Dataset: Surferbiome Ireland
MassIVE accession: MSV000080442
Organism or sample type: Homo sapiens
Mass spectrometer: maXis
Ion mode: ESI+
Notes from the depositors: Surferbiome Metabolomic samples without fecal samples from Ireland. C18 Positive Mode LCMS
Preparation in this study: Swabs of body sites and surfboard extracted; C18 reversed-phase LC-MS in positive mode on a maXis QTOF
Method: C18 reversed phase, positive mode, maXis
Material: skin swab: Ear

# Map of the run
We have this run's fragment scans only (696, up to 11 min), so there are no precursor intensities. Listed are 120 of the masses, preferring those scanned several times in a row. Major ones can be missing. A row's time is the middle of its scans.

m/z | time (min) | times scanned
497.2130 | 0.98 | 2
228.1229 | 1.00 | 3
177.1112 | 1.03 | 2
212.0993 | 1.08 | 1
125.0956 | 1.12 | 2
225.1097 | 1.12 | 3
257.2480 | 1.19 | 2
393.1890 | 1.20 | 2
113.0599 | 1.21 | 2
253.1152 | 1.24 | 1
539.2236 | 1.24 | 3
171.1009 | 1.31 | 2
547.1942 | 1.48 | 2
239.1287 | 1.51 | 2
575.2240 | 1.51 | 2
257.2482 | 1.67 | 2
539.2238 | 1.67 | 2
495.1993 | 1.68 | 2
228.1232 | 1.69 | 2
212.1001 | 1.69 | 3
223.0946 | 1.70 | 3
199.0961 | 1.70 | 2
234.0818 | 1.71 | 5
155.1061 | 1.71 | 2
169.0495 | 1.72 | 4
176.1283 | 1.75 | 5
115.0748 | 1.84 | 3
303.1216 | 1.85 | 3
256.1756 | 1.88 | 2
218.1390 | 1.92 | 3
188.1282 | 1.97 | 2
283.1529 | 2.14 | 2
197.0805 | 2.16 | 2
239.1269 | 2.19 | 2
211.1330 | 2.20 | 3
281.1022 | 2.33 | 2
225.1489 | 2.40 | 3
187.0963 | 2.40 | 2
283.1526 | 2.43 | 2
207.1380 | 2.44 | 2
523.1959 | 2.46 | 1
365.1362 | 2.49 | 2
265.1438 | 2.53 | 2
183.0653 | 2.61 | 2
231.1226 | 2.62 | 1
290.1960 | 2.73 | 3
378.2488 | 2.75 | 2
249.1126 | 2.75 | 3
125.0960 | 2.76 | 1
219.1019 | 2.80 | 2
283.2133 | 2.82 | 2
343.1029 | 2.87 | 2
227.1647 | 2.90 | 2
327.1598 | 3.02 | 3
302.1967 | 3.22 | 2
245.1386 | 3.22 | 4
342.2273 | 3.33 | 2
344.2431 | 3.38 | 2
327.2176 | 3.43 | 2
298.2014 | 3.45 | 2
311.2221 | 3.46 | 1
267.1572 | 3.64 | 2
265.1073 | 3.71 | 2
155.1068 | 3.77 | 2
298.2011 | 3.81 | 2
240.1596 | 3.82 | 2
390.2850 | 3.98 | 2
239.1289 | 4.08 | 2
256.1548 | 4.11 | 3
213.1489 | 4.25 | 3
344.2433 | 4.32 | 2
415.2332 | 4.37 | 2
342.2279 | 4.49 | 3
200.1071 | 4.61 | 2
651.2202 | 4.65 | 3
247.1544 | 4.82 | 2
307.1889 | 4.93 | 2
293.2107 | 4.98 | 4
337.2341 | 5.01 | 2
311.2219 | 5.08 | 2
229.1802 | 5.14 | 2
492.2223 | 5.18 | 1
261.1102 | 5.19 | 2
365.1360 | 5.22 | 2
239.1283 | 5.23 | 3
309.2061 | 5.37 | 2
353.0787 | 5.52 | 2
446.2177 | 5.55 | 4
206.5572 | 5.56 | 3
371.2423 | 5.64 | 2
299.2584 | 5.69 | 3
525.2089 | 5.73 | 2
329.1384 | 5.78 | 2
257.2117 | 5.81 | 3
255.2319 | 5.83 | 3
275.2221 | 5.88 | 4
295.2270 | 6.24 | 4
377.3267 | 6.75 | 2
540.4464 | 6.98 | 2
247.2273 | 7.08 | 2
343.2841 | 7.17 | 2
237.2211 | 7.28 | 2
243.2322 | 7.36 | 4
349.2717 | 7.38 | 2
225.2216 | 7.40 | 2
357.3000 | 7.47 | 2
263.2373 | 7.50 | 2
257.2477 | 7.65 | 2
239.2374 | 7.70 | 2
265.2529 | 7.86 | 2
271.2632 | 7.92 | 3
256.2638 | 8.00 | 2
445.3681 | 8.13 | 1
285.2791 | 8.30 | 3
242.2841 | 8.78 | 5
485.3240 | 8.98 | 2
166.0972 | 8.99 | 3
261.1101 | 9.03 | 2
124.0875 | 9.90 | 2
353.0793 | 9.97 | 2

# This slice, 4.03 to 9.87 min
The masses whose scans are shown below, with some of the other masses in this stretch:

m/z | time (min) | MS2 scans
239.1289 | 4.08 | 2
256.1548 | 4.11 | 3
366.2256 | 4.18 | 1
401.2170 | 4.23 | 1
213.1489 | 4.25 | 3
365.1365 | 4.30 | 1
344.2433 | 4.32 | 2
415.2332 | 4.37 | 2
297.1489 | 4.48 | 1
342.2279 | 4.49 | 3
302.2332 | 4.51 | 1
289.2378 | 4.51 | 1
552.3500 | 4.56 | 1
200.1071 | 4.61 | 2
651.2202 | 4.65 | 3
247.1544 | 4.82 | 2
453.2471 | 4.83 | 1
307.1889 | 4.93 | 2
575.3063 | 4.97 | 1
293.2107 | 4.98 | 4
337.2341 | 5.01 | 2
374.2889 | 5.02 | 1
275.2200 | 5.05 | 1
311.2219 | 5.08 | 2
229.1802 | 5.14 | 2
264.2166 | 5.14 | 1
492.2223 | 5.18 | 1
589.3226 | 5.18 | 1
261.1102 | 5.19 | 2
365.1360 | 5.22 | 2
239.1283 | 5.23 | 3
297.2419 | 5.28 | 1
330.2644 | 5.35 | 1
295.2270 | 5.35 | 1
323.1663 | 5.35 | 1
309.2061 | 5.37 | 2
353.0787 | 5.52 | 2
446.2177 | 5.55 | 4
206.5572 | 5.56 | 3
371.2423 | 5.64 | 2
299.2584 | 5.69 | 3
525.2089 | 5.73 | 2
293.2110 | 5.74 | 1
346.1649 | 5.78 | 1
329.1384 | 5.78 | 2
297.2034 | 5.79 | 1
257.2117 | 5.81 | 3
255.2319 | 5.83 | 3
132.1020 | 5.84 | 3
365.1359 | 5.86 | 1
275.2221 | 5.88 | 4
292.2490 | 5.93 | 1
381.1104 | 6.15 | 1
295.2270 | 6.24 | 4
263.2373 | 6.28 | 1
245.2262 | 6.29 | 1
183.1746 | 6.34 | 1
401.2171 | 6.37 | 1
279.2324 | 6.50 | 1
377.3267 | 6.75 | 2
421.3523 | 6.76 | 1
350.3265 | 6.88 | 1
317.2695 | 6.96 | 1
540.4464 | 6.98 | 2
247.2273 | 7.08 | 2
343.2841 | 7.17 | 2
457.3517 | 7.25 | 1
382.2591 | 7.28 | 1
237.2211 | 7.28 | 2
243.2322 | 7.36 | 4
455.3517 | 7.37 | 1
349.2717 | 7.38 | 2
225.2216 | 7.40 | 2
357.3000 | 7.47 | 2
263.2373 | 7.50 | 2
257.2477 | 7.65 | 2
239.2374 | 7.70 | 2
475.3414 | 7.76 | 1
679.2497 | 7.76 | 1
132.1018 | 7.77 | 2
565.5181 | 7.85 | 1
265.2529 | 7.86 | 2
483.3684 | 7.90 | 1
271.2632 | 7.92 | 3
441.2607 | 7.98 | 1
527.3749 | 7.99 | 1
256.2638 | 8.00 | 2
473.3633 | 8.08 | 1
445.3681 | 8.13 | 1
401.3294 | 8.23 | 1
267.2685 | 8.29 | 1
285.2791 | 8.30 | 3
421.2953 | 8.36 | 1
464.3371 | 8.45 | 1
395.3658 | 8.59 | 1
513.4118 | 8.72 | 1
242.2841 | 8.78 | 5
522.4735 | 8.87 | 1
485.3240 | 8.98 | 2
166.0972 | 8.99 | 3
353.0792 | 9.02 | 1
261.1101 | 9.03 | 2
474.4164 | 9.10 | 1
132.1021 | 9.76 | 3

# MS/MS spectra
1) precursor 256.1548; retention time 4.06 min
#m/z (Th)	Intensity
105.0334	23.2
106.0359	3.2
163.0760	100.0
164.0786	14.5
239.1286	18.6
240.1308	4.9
Composition C13H22NO4+; not identified further. Class: Benzene and substituted derivatives.
Fragment ions: 105.0334 = C7H5O+; 163.0760 = C10H11O2+; 239.1286 = C13H19O4+ loss of NH3

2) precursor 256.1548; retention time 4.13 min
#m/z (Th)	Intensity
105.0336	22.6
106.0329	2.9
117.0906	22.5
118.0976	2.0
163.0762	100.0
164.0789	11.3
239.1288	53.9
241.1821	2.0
Likely formula C13H18O4 ([M+NH4]+, ion C13H22NO4+). Class: Benzene and substituted derivatives.
Ranked candidates for C13H18O4 [M+NH4]+: 1-(2-hydroxypropoxy)propan-2-yl benzoate, CC(O)COCC(C)OC(=O)c1ccccc1: 28%; 1-(1-hydroxypropan-2-yloxy)propan-2-yl benzoate, CC(CO)OCC(C)OC(=O)c1ccccc1: 9%; 2-(2-hydroxypropoxy)propyl benzoate, CC(O)COC(C)COC(=O)c1ccccc1: 7%; 2-(1-hydroxypropan-2-yloxy)propyl benzoate, CC(CO)OC(C)COC(=O)c1ccccc1: 3%; none of these: 53%
Fragment ions: 105.0336 = C7H5O+; 117.0906 = C6H13O2+ loss of C7H9NO2; 163.0762 = C10H11O2+; 239.1288 = C13H19O4+ loss of NH3

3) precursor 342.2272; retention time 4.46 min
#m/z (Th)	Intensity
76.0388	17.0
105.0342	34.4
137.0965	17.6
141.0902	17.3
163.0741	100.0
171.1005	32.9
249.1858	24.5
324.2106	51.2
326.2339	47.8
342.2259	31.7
Ion formula probably C18H32NO5+.

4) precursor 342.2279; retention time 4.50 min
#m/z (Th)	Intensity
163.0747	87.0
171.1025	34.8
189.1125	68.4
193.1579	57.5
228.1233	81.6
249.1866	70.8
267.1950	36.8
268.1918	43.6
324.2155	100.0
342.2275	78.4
Likely formula C18H31NO5 ([M+H]+, ion C18H32NO5+).
Fragment ions: 163.0747 = C10H11O2+; 171.1025 = C9H15O3+ loss of C9H17NO2; 189.1125 = C9H17O4+ loss of C9H15NO; 193.1579 = C13H21O+ loss of C5H11NO4; 228.1233 = C11H18NO4+ loss of C7H14O; 267.1950 = C16H27O3+ loss of C2H5NO2; 268.1918 = C15H26NO3+ loss of C3H6O2; 324.2155 = C18H30NO4+ loss of H2O; 342.2275 = C18H32NO5+ (precursor)

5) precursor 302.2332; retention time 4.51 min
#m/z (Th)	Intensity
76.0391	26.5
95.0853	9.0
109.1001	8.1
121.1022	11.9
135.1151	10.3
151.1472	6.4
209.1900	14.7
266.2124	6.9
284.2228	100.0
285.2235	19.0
Likely 3-hydroxytetradecanoyl glycine, CCCCCCCCCCCC(O)CC(=O)NCC(=O)O or a close isomer (C16H31NO4, [M+H]+).
Ranked candidates for C16H31NO4 [M+H]+: 3-hydroxytetradecanoyl glycine, CCCCCCCCCCCC(O)CC(=O)NCC(=O)O: 50%; none of these: 50%
Fragment ions: 76.0391 = C2H6NO2+; 95.0853 = C7H11+; 121.1022 = C9H13+; 151.1472 = C11H19+ loss of C5H13NO4; 209.1900 = C14H25O+ loss of C2H7NO3; 266.2124 = C16H28NO2+ loss of 2 H2O; 284.2228 = C16H30NO3+ loss of H2O

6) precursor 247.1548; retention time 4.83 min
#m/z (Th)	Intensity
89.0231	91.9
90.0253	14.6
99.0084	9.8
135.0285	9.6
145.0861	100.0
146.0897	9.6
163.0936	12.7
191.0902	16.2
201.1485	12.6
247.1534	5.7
Likely formula C12H22O5 ([M+H]+, ion C12H23O5+).
Ranked candidates for C12H22O5 [M+H]+: dibutyl (s)-malate, CCCCOC(=O)CC(O)C(=O)OCCCC: 19%; butyl 2-(2-butoxy-2-oxoethoxy)acetate, CCCCOC(=O)COCC(=O)OCCCC: 6%; none of these: 75%
Fragment ions: 89.0231 = C3H5O3+ loss of C9H18O2; 99.0084 = C4H3O3+; 135.0285 = C4H7O5+ loss of C8H16; 145.0861 = C7H13O3+ loss of C5H10O2; 191.0902 = C8H15O5+ loss of C4H8; 201.1485 = C11H21O3+ loss of CH2O2; 247.1534 = C12H23O5+ (precursor)

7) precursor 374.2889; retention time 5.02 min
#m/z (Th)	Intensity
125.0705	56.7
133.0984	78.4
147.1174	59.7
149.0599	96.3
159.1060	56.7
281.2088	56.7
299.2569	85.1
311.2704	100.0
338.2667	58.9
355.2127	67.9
Ion formula probably C20H40NO5+. This scan alone may not settle the call. Some main peaks are unassigned, so the spectrum may be mixed.

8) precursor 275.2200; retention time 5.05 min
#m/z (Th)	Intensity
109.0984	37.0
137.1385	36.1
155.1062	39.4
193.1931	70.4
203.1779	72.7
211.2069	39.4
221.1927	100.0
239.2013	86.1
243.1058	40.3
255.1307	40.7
No formula scored well. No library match.

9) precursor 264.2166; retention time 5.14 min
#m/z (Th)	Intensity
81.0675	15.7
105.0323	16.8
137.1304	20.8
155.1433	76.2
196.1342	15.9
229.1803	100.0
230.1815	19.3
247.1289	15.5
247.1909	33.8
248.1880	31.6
A weak lead: MG 10:0, C13H26O4, [M+NH4]+.

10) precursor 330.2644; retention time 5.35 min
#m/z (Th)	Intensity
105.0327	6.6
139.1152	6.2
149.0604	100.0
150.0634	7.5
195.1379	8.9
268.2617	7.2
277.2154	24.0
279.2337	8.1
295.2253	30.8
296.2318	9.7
Composition C18H36NO4+; not identified further.
Fragment ions: 105.0327 = C7H5O+; 149.0604 = C9H9O2+; 268.2617 = C17H34NO+ loss of CH2O3; 277.2154 = C18H29O2+ loss of 2 H2O + NH3; 295.2253 = C18H31O3+ loss of H2O + NH3

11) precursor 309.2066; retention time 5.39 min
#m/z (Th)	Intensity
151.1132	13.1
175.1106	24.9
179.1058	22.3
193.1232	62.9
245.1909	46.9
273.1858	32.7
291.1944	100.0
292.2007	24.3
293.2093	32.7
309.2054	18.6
Composition C18H29O4+; not identified further.
Fragment ions: 179.1058 = C11H15O2+ loss of C7H14O2; 193.1232 = C12H17O2+ loss of C6H12O2; 245.1909 = C17H25O+ loss of CH2O2 + H2O; 273.1858 = C18H25O2+ loss of 2 H2O; 291.1944 = C18H27O3+ loss of H2O; 309.2054 = C18H29O4+ (precursor)

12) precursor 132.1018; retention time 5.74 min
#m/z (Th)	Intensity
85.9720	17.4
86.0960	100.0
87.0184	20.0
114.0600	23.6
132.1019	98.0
Likely formula C6H13NO2 ([M+H]+, ion C6H14NO2+). Class: Carboxylic acids and derivatives.
Ranked candidates for C6H13NO2 [M+H]+: Isoleucine, CCC(C)C(N)C(=O)O: 17%; Leucine, CC(C)CC(N)C(=O)O: 4%; none of these: 79%
Fragment ions: 86.0960 = C5H12N+ loss of CH2O2; 132.1019 = C6H14NO2+ (precursor)

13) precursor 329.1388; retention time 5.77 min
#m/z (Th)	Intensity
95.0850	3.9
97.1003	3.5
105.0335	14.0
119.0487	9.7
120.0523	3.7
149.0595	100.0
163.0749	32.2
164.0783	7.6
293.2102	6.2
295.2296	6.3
Likely formula C19H20O5 ([M+H]+, ion C19H21O5+).
Fragment ions: 105.0335 = C7H5O+; 119.0487 = C8H7O+; 149.0595 = C9H9O2+ loss of C10H12O3; 163.0749 = C10H11O2+ loss of C9H10O3

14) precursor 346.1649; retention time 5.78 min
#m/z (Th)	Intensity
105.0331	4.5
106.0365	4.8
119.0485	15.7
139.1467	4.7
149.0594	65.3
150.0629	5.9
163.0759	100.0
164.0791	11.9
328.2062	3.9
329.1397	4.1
Comes out with scan 13, and together they fit one molecule, C19H20O5, as [M+H]+ there and [M+NH4]+ here. So this ion is probably C19H24NO5+.
Ranked candidates for C19H20O5 [M+NH4]+: 2-(2-benzoyloxyethoxy)ethyl 4-methylbenzoate, Cc1ccc(C(=O)OCCOCCOC(=O)c2ccccc2)cc1: 39%; Cc1cccc(C(=O)OCCOCCOC(=O)c2ccccc2)c1 (in silico): 4%; none of these: 57%
Fragment ions: 105.0331 = C7H5O+; 119.0485 = C8H7O+; 149.0594 = C9H9O2+ loss of C10H15NO3; 163.0759 = C10H11O2+ loss of C9H13NO3; 329.1397 = C19H21O5+ loss of NH3

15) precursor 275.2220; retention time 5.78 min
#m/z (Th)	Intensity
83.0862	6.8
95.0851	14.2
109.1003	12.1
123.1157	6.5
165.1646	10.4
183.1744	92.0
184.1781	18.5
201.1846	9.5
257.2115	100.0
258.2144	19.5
[M+H]+ of MG 12:0, C15H30O4.
Fragment ions: 83.0862 = C6H11+ loss of C9H20O4; 95.0851 = C7H11+; 109.1003 = C8H13+; 165.1646 = C12H21+; 183.1744 = C12H23O+ loss of C3H8O3; 201.1846 = C12H25O2+ loss of C3H6O2; 257.2115 = C15H29O3+ loss of H2O

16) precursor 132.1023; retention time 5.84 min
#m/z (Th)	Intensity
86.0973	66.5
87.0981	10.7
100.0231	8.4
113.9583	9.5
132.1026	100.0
Likely formula C6H13NO2 ([M+H]+, ion C6H14NO2+).
Ranked candidates for C6H13NO2 [M+H]+: Leucine, CC(C)CC(N)C(=O)O: 26%; none of these: 74%
Fragment ions: 86.0973 = C5H12N+ loss of CH2O2; 132.1026 = C6H14NO2+ (precursor)

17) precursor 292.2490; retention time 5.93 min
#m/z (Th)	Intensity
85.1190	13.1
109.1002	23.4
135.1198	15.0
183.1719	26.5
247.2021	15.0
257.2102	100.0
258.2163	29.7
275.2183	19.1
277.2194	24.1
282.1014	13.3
Elutes with scan 15, and the two masses fit one molecule, C15H30O4, as [M+H]+ there and [M+NH4]+ here. A weak lead: MG 12:0, C15H30O4, [M+NH4]+. Some main peaks are unassigned, so the spectrum may be mixed.

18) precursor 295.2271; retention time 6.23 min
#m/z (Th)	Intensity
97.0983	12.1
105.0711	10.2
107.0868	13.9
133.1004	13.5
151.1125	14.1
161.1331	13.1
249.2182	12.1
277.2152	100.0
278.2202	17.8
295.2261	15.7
Composition C18H31O3+; not identified further.
Fragment ions: 133.1004 = C10H13+ loss of C8H18O3; 151.1125 = C10H15O+ loss of C8H16O2; 161.1331 = C12H17+ loss of C6H14O3; 277.2152 = C18H29O2+ loss of H2O; 295.2261 = C18H31O3+ (precursor)

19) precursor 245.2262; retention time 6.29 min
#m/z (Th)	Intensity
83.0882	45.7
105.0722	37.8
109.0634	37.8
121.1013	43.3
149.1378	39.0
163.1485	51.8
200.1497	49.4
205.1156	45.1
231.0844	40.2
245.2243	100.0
Fragments with one fitting formula: 163.1485 C12H19+, 121.1013 C9H13+. No formula scored well. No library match.

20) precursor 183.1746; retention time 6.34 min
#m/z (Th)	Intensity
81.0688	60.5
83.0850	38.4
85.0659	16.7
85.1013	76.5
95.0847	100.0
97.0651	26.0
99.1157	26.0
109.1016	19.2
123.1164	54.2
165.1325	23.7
Likely formula C12H22O ([M+H]+, ion C12H23O+).
Ranked candidates for C12H22O [M+H]+: Geosmin, CC1CCCC2(C)CCCCC12O: 6%; none of these: 94%
Fragment ions: 83.0850 = C6H11+ loss of C6H12O; 85.1013 = C6H13+ loss of C6H10O; 95.0847 = C7H11+ loss of C5H12O; 97.0651 = C6H9O+ loss of C6H14; 109.1016 = C8H13+ loss of C4H10O; 123.1164 = C9H15+ loss of C3H8O

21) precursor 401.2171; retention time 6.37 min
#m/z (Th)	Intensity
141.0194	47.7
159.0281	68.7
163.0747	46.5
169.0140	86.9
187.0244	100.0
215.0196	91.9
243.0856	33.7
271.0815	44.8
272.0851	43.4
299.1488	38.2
Likely formula C20H32O8 ([M+H]+, ion C20H33O8+).
Fragment ions: 159.0281 = C6H7O5+; 163.0747 = C10H11O2+; 169.0140 = C7H5O5+; 187.0244 = C7H7O6+; 215.0196 = C8H7O7+ loss of C12H26O; 243.0856 = C11H15O6+ loss of C9H18O2; 271.0815 = C12H15O7+ loss of C8H18O; 299.1488 = C15H23O6+ loss of C5H10O2

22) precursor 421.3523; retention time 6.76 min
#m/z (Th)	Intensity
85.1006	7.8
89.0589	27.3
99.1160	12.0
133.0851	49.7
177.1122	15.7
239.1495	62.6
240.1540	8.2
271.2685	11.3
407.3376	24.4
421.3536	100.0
Likely formula C23H48O6 ([M+H]+, ion C23H49O6+). Class: Organooxygen compounds.
Ranked candidates for C23H48O6 [M+H]+: 2-[2-[2-[2-(2-tridecoxyethoxy)ethoxy]ethoxy]ethoxy]ethanol, CCCCCCCCCCCCCOCCOCCOCCOCCOCCO: 46%; CC(C)CC(C)CC(C)CC(C)COCCOCCOCCOCCOCCO: 4%; CC(C)CC(C)CCCC(C)CCOCCOCCOCCOCCOCCO: 3%; none of these: 47%
Fragment ions: 85.1006 = C6H13+; 99.1160 = C7H15+; 239.1495 = C10H23O6+ loss of C13H26; 407.3376 = C22H47O6+ loss of CH2; 421.3536 = C23H49O6+ (precursor)

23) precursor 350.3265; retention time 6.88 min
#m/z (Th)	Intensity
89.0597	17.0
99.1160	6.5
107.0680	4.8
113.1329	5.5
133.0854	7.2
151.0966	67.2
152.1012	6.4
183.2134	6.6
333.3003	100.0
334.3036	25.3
Likely formula C19H40O4 ([M+NH4]+, ion C19H44NO4+). Class: Organooxygen compounds.
Ranked candidates for C19H40O4 [M+NH4]+: 2-[2-(2-tridecoxyethoxy)ethoxy]ethanol, CCCCCCCCCCCCCOCCOCCOCCO: 50%; none of these: 50%
Fragment ions: 99.1160 = C7H15+; 113.1329 = C8H17+; 151.0966 = C6H15O4+ loss of C13H29N; 333.3003 = C19H41O4+ loss of NH3

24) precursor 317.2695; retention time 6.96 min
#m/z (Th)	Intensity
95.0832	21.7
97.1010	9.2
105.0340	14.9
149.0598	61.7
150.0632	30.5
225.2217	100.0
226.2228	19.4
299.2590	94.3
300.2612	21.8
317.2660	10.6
A weak lead: MG 15:0, C18H36O4, [M+H]+.
Fragment ions: 97.1010 = C7H13+; 225.2217 = C15H29O+ loss of C3H8O3; 299.2590 = C18H35O3+ loss of H2O; 317.2660 = C18H37O4+ (precursor)

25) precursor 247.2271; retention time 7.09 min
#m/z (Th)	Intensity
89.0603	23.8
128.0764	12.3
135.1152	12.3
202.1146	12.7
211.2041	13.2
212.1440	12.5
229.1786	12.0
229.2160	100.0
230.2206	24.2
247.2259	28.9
Composition C14H31O3+; not identified further.
Fragment ions: 229.2160 = C14H29O2+ loss of H2O; 247.2259 = C14H31O3+ (precursor)

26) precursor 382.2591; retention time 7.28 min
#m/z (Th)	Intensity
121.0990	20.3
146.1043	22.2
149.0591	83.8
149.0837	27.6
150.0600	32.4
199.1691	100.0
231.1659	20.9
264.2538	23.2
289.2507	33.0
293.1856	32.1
Ion formula probably C21H36NO5+.

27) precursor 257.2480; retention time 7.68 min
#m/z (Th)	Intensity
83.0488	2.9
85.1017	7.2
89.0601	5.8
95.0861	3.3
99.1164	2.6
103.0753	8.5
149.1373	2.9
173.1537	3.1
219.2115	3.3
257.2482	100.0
Likely Palmitic acid, CCCCCCCCCCCCCCCC(=O)O or a close isomer (C16H32O2, [M+H]+).

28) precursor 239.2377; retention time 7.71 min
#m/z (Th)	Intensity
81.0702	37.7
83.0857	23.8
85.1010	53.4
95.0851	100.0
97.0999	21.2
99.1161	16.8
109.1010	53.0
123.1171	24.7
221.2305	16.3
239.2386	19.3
Comes out with scan 27, and the two masses fit one molecule, C16H32O2, as [M+H]+ there and [M+H-H2O]+ here. That would make the ion C16H31O+.
Fragment ions: 81.0702 = C6H9+ loss of C10H22O; 83.0857 = C6H11+ loss of C10H20O; 85.1010 = C6H13+ loss of C10H18O; 95.0851 = C7H11+ loss of C9H20O; 99.1161 = C7H15+ loss of C9H16O; 109.1010 = C8H13+ loss of C8H18O; 123.1171 = C9H15+ loss of C7H16O; 239.2386 = C16H31O+ (precursor)

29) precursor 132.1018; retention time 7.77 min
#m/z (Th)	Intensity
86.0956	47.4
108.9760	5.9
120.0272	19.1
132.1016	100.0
Likely formula C6H13NO2 ([M+H]+, ion C6H14NO2+). Class: Carboxylic acids and derivatives.
Ranked candidates for C6H13NO2 [M+H]+: Isoleucine, CCC(C)C(N)C(=O)O: 26%; Leucine, CC(C)CC(N)C(=O)O: 4%; none of these: 70%
Fragment ions: 86.0956 = C5H12N+ loss of CH2O2; 132.1016 = C6H14NO2+ (precursor)

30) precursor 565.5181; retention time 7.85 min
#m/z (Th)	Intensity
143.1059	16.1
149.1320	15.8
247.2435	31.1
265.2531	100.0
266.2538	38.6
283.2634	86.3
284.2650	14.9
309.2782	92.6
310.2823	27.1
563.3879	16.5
Composition C36H69O4+; not identified further.
Fragment ions: 143.1059 = C8H15O2+; 149.1320 = C11H17+; 247.2435 = C18H31+; 265.2531 = C18H33O+; 283.2634 = C18H35O2+; 309.2782 = C20H37O2+

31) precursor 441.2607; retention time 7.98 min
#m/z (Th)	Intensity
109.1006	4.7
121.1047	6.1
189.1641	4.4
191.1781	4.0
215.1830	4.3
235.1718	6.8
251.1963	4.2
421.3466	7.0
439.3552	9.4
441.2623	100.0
Ion formula probably C25H38NaO5+. Another ion of the same compound would help confirm this.

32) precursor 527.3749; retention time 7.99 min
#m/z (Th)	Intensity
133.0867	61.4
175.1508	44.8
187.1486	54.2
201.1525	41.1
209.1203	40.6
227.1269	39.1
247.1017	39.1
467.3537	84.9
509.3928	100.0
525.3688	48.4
Ion formula probably C33H51O5+. Some main peaks are unassigned, so the spectrum may be mixed.

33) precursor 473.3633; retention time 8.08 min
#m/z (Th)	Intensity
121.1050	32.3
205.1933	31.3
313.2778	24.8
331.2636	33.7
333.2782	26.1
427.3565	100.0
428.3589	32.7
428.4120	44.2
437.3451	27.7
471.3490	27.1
Composition C30H49O4+; not identified further. Some main peaks are unassigned, so the spectrum may be mixed.

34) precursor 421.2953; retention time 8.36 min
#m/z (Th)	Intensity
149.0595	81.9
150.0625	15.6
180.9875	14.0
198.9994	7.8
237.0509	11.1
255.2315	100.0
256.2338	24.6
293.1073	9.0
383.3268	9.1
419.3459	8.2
Ion formula probably C25H41O5+.
Fragment ions: 149.0595 = C9H9O2+; 255.2315 = C16H31O2+ loss of C9H10O3

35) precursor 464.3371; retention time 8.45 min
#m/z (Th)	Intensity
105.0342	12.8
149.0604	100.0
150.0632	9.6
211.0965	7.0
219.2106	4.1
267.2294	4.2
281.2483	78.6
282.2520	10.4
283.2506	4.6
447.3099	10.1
Likely formula C27H42O5 ([M+NH4]+, ion C27H46NO5+). Class: Benzene and substituted derivatives.
Ranked candidates for C27H42O5 [M+NH4]+: CCCCCCC=CCCCCCCCC(=O)OCCOCCOC(=O)c1ccccc1 (in silico): 22%; none of these: 78%
Fragment ions: 105.0342 = C7H5O+; 149.0604 = C9H9O2+; 211.0965 = C11H15O4+; 219.2106 = C16H27+; 281.2483 = C18H33O2+ loss of C9H13NO3; 447.3099 = C27H43O5+ loss of NH3

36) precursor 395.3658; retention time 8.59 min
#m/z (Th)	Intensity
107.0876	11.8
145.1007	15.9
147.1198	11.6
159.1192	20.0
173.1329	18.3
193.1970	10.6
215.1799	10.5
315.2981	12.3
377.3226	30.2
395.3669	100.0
Ion formula probably C29H47+. This scan alone may not settle the call.

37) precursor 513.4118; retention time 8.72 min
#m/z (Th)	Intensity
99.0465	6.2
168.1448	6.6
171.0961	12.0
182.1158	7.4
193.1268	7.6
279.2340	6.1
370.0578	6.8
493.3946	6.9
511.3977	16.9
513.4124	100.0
Ion formula probably C28H58NaO6+. Another ion of the same compound would help confirm this.

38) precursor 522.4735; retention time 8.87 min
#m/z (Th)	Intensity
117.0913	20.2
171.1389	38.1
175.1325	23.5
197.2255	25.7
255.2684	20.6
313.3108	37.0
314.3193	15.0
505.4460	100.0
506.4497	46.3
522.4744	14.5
Losses from the precursor: NH3 to 505.4460. Fragments with one fitting formula: 171.1389 C10H19O2+, 117.0913 C6H13O2+. No formula scored well. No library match.

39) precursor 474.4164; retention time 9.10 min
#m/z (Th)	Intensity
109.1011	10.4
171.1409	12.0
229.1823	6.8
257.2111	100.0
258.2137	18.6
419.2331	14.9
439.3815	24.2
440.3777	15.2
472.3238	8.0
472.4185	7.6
diacylglycerol; DG 12:0_12:0; C27H52O5; [M+NH4]+. The spectrum gives chain length, not branching or attachment site.
Fragment ions: 109.1011 = C8H13+; 257.2111 = C15H29O3+

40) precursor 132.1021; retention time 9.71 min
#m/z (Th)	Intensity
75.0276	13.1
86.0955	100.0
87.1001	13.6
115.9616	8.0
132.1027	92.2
Likely formula C6H13NO2 ([M+H]+, ion C6H14NO2+). Class: Carboxylic acids and derivatives.
Ranked candidates for C6H13NO2 [M+H]+: Leucine, CC(C)CC(N)C(=O)O: 32%; Isoleucine, CCC(C)C(N)C(=O)O: 5%; none of these: 63%
Fragment ions: 86.0955 = C5H12N+ loss of CH2O2; 132.1027 = C6H14NO2+ (precursor)

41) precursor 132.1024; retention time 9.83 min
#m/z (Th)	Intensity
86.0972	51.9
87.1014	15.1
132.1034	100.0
Likely formula C6H13NO2 ([M+H]+, ion C6H14NO2+). Class: Carboxylic acids and derivatives.
Ranked candidates for C6H13NO2 [M+H]+: Leucine, CC(C)CC(N)C(=O)O: 25%; Isoleucine, CCC(C)C(N)C(=O)O: 8%; none of these: 67%
Fragment ions: 86.0972 = C5H12N+ loss of CH2O2; 132.1034 = C6H14NO2+ (precursor)

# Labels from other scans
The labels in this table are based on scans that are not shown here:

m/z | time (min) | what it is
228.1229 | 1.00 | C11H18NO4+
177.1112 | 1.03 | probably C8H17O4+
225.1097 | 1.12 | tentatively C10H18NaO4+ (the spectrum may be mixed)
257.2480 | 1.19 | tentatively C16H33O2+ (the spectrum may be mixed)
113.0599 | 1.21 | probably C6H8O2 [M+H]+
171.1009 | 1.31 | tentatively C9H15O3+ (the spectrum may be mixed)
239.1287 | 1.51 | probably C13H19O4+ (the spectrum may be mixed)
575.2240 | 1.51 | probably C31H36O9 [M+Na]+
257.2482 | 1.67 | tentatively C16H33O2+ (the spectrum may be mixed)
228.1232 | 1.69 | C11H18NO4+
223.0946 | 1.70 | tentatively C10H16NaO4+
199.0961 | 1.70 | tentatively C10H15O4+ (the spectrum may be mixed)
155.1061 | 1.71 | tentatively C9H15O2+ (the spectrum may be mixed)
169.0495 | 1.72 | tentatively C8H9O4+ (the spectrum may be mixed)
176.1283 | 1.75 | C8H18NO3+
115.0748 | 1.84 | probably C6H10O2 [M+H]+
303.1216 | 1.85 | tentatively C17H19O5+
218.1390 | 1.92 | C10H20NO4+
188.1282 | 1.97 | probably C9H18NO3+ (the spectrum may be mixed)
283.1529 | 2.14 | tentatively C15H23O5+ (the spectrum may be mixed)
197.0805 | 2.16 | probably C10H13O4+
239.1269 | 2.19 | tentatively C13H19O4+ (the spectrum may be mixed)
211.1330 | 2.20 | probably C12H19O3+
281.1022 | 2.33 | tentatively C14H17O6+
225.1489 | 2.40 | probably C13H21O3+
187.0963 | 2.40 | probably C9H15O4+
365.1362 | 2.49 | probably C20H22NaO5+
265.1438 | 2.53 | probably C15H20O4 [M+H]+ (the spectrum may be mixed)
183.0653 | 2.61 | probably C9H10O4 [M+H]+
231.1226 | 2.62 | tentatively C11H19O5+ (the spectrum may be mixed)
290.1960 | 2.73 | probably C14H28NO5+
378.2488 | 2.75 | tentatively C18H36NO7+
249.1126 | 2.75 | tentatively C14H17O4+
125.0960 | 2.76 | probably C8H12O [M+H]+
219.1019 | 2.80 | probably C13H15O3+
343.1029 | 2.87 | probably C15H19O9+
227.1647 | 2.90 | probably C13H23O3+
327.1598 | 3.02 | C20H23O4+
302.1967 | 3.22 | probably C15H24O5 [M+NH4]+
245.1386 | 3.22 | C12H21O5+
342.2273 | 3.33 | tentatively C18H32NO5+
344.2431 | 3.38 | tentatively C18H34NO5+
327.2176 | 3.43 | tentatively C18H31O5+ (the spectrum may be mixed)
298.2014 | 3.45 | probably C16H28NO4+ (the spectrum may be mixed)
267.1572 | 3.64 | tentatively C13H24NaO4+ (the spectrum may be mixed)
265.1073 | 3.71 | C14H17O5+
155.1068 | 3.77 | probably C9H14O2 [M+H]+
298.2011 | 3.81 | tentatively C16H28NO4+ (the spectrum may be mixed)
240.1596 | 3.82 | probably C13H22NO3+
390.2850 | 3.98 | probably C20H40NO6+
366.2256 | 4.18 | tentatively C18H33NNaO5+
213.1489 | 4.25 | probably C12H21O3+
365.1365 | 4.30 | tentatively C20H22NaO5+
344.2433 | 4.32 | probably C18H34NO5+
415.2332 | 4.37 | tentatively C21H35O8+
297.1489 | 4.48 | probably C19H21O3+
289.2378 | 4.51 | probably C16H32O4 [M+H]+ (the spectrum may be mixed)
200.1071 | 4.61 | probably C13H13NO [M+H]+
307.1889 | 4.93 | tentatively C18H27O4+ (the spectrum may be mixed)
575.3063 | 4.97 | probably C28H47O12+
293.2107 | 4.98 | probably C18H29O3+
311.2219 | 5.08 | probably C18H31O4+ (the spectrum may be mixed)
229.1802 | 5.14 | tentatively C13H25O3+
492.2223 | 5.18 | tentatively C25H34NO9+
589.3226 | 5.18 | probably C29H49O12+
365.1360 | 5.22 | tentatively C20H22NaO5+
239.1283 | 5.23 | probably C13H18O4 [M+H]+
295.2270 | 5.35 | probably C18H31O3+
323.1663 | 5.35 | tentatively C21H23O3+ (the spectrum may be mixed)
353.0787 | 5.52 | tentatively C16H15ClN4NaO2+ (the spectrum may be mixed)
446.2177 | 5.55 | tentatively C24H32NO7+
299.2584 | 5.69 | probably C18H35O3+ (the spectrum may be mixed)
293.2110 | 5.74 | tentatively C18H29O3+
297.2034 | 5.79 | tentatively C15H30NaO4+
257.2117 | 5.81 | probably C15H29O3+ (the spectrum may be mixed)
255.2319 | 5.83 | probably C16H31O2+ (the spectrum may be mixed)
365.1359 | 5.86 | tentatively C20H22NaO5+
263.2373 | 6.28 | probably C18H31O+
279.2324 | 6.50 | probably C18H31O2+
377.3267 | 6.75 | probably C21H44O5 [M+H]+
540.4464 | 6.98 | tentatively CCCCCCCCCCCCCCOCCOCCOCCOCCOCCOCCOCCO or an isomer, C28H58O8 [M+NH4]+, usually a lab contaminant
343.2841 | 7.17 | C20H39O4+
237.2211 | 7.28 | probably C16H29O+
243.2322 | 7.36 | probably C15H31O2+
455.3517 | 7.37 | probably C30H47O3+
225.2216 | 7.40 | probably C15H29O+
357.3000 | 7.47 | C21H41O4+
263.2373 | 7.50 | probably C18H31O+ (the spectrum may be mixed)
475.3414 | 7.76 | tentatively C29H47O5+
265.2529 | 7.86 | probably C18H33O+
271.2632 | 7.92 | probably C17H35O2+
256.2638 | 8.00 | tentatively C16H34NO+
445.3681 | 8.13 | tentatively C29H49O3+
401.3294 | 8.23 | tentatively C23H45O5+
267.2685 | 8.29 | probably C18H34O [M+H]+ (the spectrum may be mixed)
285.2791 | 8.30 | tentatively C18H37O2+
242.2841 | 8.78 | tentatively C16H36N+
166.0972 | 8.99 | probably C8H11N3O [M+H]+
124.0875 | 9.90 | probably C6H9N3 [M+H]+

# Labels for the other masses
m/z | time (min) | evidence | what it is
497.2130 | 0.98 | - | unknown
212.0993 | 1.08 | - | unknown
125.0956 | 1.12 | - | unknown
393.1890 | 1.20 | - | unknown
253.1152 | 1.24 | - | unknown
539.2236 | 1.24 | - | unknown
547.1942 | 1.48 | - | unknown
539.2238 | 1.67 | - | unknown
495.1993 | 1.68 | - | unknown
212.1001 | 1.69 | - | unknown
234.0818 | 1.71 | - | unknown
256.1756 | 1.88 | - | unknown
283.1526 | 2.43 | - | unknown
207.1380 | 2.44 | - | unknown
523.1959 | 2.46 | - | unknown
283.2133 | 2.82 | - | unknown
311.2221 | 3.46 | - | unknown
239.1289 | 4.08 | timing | probably [M+H]+ of the molecule that gives 256.1548 (C13H18O4)
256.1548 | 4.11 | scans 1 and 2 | probably C13H18O4 [M+NH4]+
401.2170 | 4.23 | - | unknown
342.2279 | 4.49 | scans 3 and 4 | probably C18H31NO5 [M+H]+
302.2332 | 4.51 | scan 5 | likely 3-hydroxytetradecanoyl glycine or an isomer, C16H31NO4 [M+H]+
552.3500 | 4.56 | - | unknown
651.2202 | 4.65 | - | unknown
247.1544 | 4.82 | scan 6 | probably C12H22O5 [M+H]+
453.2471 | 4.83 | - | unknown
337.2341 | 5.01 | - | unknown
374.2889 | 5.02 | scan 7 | tentatively C20H40NO5+ (the spectrum may be mixed)
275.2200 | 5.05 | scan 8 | unknown
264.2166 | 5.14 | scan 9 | tentatively MG 10:0, C13H26O4 [M+NH4]+
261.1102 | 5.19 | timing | probably [M+Na]+ of the molecule that gives 239.1283 (C13H18O4)
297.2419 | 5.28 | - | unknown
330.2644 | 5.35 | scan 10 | C18H36NO4+
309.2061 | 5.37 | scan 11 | C18H29O4+
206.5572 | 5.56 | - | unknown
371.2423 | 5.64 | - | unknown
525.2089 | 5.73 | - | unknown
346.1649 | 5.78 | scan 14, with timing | probably [M+NH4]+ of the molecule that gives 329.1384 (C19H20O5)
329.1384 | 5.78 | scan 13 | probably C19H20O5 [M+H]+
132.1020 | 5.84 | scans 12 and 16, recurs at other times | probably C6H13NO2 [M+H]+ (perhaps background, or a peak's tail)
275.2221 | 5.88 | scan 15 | MG 12:0, C15H30O4 [M+H]+
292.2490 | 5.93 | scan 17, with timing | probably [M+NH4]+ of the molecule that gives 275.2221 (MG 12:0)
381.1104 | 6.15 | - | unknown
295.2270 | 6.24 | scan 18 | C18H31O3+
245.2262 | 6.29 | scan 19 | unknown
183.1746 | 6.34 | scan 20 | probably C12H22O [M+H]+
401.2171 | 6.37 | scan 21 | probably C20H32O8 [M+H]+
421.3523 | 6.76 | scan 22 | probably C23H48O6 [M+H]+
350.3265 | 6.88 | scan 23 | probably C19H40O4 [M+NH4]+
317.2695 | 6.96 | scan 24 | tentatively MG 15:0, C18H36O4 [M+H]+
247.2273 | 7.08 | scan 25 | C14H31O3+
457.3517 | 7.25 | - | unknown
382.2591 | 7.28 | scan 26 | tentatively C21H36NO5+
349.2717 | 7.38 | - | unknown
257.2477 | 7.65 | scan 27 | likely Palmitic acid or an isomer, C16H32O2 [M+H]+
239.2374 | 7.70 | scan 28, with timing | probably [M+H-H2O]+ of the molecule that gives 257.2477 (likely Palmitic acid or an isomer)
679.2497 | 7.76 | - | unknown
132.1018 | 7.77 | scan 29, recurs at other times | probably C6H13NO2 [M+H]+ (perhaps background, or a peak's tail)
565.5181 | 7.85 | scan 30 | C36H69O4+
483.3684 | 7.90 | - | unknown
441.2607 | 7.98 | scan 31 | tentatively C25H38NaO5+
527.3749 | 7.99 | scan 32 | tentatively C33H51O5+ (the spectrum may be mixed)
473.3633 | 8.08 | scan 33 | probably C30H49O4+ (the spectrum may be mixed)
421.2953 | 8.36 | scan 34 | tentatively C25H41O5+
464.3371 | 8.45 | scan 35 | probably C27H42O5 [M+NH4]+
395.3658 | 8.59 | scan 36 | tentatively C29H47+
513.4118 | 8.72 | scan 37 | tentatively C28H58NaO6+
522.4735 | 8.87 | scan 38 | unknown
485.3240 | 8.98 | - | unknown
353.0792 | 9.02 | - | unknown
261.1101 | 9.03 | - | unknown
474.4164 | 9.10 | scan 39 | DG 12:0_12:0, C27H52O5 [M+NH4]+
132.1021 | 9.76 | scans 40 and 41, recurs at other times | probably C6H13NO2 [M+H]+ (perhaps background, or a peak's tail)
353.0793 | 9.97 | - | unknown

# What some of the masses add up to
- At 4.11 min, 2 masses probably come from one molecule, C13H18O4: 256.1548 [M+NH4]+ and 239.1289 [M+H]+.
- At 5.23 min, 2 masses probably come from one molecule, C13H18O4: 239.1283 [M+H]+ and 261.1102 [M+Na]+.
- At 5.78 min, 2 masses probably come from one molecule, C19H20O5: 329.1384 [M+H]+ and 346.1649 [M+NH4]+.
- At 5.88 min, 2 masses probably come from one molecule, MG 12:0 (C15H30O4): 275.2221 [M+H]+ and 292.2490 [M+NH4]+.
- At 7.65 min, 2 masses probably come from one molecule, likely Palmitic acid or an isomer (C16H32O2): 257.2477 [M+H]+ and 239.2374 [M+H-H2O]+.